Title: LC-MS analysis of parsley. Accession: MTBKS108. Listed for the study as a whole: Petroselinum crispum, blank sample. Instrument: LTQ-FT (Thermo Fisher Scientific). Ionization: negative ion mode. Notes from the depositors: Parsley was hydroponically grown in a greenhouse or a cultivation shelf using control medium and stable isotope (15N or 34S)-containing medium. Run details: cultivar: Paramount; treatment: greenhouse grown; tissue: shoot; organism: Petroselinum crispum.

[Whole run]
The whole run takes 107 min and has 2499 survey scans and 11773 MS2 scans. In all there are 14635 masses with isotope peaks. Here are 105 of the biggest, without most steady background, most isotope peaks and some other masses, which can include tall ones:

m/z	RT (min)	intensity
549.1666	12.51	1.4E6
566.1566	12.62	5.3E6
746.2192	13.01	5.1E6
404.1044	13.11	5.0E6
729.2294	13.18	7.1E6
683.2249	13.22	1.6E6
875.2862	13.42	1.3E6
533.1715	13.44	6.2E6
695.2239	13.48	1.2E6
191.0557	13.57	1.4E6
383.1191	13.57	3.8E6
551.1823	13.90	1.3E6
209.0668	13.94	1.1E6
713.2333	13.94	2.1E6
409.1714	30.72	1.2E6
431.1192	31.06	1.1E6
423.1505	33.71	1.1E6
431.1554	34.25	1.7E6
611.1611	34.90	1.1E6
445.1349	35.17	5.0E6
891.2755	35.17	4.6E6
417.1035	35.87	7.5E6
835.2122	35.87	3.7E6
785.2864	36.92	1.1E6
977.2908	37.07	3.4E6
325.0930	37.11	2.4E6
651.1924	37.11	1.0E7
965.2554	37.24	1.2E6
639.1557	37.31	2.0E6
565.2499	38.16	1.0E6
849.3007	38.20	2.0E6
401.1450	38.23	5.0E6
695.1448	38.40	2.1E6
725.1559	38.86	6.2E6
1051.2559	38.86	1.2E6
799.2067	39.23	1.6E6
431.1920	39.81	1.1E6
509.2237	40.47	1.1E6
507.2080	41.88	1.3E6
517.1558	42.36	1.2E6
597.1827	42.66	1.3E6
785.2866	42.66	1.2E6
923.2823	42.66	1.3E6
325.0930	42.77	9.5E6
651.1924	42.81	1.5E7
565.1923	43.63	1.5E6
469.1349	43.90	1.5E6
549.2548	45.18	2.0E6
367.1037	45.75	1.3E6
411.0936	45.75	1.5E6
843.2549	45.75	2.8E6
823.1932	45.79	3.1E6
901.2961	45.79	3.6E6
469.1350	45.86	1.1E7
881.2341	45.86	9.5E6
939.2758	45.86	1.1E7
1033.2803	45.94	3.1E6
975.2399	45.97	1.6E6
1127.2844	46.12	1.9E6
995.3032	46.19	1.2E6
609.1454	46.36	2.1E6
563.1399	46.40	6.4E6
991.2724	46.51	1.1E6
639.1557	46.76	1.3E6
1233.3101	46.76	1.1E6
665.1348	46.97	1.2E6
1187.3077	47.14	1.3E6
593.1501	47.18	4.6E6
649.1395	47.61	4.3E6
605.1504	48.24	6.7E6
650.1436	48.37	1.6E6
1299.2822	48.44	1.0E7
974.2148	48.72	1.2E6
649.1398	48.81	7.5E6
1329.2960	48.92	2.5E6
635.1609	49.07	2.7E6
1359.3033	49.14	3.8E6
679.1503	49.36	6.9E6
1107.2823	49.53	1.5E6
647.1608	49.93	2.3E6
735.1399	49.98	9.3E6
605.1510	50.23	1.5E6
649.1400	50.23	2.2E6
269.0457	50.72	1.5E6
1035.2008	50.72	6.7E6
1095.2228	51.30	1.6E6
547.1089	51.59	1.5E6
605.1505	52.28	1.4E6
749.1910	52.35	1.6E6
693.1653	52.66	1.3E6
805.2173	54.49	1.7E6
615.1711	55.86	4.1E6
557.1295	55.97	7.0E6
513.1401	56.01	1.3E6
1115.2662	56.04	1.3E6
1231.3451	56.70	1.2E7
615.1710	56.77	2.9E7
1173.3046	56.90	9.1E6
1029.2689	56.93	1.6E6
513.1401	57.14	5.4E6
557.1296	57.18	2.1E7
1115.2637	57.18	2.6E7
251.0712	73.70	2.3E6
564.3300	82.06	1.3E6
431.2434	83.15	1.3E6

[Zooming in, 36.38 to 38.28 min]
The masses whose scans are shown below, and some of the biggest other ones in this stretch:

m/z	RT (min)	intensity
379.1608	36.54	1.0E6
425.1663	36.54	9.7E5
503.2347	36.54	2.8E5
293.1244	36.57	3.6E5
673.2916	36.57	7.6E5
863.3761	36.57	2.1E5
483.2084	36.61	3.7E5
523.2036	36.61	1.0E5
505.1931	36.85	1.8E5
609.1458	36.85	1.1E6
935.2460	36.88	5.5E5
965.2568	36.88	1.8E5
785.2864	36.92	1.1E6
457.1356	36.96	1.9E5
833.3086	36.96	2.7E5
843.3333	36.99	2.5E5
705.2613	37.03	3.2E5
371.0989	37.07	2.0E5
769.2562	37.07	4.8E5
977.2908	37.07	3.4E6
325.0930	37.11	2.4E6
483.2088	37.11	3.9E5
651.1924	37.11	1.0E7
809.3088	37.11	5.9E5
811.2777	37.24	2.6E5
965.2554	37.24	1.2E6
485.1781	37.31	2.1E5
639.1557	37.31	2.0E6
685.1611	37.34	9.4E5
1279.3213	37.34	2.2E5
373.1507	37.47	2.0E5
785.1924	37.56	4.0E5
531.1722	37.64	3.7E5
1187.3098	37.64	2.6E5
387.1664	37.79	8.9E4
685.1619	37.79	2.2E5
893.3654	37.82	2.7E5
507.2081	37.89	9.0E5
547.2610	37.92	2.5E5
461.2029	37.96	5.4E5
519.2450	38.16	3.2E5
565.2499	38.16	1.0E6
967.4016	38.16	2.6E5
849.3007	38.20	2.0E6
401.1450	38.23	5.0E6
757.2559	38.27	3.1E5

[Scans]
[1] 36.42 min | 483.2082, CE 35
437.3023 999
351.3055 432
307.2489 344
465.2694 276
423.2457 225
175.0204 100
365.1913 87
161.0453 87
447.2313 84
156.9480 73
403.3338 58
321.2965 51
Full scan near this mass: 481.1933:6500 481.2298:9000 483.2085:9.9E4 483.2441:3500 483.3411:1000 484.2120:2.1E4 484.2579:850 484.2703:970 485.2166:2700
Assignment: Ion formula probably C20H35O13-. Some main peaks are unassigned, so the spectrum may be mixed.

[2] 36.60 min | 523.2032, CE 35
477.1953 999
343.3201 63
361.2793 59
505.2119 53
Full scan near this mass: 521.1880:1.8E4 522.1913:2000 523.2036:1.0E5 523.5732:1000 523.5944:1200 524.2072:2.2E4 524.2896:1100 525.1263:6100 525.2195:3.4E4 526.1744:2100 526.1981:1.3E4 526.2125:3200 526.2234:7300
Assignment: Ranked ion formulas (unconfirmed): C35H27N2O3- 0.44. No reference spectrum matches.

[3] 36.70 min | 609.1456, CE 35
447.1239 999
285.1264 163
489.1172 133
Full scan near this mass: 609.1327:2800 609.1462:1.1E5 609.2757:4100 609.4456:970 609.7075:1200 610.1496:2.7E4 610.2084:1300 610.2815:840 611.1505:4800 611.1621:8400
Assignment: The ion is C27H29O16-. A better scan would help confirm this. Some main peaks are unassigned, so the spectrum may be mixed.

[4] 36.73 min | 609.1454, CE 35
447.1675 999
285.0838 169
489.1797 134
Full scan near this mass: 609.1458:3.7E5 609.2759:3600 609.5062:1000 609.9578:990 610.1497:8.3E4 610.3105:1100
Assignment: The ion is C27H29O16-. A better scan would help confirm this.
Annotated peaks: m/z 447.1675 C23H27O9-; m/z 285.0838 C9H17O10-

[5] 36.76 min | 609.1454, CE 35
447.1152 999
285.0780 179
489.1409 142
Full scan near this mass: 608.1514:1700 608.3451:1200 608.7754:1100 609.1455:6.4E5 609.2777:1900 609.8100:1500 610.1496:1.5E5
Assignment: The ion is C27H29O16-.
Annotated peaks: m/z 489.1409 C24H25O11-; m/z 447.1152 C18H23O13-; m/z 285.0780 C16H13O5-

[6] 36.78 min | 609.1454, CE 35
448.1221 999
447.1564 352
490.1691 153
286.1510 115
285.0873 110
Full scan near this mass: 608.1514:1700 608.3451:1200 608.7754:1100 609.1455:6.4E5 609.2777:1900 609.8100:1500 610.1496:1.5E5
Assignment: The ion is C27H29O16-. A better scan would help confirm this.
Annotated peaks: m/z 448.1221 C18H24O13-•

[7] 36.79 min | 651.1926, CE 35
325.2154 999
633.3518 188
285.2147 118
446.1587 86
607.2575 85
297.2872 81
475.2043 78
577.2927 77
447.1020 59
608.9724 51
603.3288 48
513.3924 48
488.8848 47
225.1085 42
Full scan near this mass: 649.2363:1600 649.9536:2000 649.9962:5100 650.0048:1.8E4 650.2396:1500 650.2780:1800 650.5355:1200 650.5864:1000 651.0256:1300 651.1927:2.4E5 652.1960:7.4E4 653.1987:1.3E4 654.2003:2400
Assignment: Ion formula probably C30H35O16-. A better scan would help confirm this.

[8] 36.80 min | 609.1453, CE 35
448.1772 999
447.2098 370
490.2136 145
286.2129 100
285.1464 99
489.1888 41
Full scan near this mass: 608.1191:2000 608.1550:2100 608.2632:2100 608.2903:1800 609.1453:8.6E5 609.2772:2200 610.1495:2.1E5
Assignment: The ion is C27H29O16-. A better scan would help confirm this.

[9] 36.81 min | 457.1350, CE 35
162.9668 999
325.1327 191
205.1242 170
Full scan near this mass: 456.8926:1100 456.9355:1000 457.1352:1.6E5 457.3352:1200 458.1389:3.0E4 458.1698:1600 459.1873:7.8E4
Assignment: Likely copper adduct ion: CuC14H34O12-.

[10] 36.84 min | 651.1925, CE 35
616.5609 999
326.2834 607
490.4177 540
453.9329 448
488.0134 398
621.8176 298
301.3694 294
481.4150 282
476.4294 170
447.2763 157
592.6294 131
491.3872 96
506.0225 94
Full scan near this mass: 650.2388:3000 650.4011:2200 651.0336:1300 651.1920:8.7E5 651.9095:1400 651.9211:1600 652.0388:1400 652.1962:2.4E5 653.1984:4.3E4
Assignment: Ion formula probably C30H35O16-. A better scan would help confirm this. Some main peaks are unassigned, so the spectrum may be mixed.

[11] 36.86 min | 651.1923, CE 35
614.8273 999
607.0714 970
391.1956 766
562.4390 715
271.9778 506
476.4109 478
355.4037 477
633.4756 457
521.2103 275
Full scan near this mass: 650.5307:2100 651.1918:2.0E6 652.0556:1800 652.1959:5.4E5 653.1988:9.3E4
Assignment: Ion formula probably C30H35O16-. A better scan would help confirm this. Some main peaks are unassigned, so the spectrum may be mixed.

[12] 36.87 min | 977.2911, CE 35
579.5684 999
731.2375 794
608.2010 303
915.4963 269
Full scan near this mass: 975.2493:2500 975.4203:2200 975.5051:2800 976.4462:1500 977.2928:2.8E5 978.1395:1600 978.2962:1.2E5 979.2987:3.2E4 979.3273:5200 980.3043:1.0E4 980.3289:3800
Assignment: Ion formula probably C45H53O24-. A better scan would help confirm this. Some main peaks are unassigned, so the spectrum may be mixed.

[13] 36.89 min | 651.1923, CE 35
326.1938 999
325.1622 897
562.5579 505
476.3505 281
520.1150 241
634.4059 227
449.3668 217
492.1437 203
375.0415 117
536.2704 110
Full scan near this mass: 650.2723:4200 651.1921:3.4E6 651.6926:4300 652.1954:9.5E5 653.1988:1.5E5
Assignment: Ion formula probably C30H35O16-. A better scan would help confirm this.

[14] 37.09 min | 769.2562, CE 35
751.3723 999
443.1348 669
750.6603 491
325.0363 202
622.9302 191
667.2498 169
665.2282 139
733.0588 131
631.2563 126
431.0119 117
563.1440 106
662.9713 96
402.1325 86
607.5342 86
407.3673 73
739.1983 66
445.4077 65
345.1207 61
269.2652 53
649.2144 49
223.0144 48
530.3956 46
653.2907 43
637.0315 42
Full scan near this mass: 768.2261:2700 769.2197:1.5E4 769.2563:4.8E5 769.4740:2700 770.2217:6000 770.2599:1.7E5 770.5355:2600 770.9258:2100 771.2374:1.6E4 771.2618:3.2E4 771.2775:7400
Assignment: Ion formula probably C35H45O19-. Some main peaks are unassigned, so the spectrum may be mixed.

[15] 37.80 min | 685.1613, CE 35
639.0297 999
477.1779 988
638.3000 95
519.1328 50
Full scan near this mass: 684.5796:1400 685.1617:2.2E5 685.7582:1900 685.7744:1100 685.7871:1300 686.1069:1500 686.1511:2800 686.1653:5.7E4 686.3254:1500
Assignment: Ion formula probably C29H33O19-. Some main peaks are unassigned, so the spectrum may be mixed.

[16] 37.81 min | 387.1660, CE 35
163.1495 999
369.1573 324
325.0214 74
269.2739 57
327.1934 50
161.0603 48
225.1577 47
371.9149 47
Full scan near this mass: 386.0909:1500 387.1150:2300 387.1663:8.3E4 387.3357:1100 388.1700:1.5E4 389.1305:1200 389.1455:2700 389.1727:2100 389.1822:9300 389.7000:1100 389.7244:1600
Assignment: Ranked ion formulas (unconfirmed): C19H23N4O5- 0.14. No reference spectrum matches.

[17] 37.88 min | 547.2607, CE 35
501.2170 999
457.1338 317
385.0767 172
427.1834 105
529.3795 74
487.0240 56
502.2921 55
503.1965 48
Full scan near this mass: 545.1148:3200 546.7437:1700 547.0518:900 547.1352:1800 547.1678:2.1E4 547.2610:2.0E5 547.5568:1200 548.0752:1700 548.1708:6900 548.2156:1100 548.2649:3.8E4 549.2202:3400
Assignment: Ranked ion formulas (unconfirmed): C35H35N2O4- 0.19. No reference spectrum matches.

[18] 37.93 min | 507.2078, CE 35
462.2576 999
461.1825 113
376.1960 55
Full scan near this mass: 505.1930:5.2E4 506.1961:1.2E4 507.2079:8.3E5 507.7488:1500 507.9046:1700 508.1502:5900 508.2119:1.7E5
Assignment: The ion is C22H35O13-. A better scan would help confirm this. Some main peaks are unassigned, so the spectrum may be mixed.

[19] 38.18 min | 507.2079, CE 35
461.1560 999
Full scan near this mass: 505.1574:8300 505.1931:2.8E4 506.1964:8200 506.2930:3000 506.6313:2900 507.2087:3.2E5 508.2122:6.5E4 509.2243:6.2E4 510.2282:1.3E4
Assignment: Ion formula probably C22H35O13-. A better scan would help confirm this. Some main peaks are unassigned, so the spectrum may be mixed.

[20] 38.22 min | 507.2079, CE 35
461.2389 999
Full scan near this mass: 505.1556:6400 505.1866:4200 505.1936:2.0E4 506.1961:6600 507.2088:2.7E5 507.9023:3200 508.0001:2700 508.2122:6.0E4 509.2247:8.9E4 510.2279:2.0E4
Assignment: Ion formula probably C22H35O13-. A better scan would help confirm this. Some main peaks are unassigned, so the spectrum may be mixed.

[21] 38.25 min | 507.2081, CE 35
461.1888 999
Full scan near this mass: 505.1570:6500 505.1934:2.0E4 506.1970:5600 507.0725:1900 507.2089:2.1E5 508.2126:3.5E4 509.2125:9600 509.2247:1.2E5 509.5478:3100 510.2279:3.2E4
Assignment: Ion formula probably C22H35O13-. A better scan would help confirm this. Some main peaks are unassigned, so the spectrum may be mixed.

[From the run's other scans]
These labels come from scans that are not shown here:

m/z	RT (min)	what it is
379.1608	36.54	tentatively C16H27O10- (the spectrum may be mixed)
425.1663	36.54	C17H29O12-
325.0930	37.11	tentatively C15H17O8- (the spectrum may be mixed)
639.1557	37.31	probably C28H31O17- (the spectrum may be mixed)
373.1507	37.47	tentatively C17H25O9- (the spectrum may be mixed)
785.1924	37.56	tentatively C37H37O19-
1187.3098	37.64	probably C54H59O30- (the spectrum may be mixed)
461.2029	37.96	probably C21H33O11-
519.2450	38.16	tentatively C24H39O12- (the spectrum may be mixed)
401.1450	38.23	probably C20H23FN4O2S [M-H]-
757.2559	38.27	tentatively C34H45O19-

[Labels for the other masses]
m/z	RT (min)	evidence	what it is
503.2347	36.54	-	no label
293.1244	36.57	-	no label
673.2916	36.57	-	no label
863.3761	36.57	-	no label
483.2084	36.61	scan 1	tentatively C20H35O13- (the spectrum may be mixed)
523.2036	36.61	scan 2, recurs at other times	no label (perhaps background, or a peak's tail)
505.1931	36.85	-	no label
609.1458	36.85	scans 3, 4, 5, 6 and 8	probably C27H29O16- (the spectrum may be mixed)
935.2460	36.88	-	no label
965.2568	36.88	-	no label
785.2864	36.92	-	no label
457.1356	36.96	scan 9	probably a copper adduct ion
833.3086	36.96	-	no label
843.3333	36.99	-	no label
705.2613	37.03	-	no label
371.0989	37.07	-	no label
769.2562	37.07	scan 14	tentatively C35H45O19- (the spectrum may be mixed)
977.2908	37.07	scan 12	tentatively C45H53O24- (the spectrum may be mixed)
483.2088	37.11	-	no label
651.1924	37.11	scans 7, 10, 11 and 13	tentatively C30H35O16-
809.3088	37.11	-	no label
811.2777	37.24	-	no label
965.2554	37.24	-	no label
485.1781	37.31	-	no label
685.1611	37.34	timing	probably [M+HCOO]- of the molecule that gives 639.1557 (C28H32O17)
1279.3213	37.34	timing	probably [2M-H]- of the molecule that gives 639.1557 (C28H32O17)
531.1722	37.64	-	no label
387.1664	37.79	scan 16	no label
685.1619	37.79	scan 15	tentatively C29H33O19- (the spectrum may be mixed)
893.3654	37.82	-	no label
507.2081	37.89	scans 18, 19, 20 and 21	probably C22H35O13- (the spectrum may be mixed)
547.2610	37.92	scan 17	no label
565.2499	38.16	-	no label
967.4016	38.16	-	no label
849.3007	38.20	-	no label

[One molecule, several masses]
- At 37.31 min, 3 masses probably come from one molecule, C28H32O17: 639.1557 [M-H]-, 685.1611 [M+HCOO]- and 1279.3213 [2M-H]-.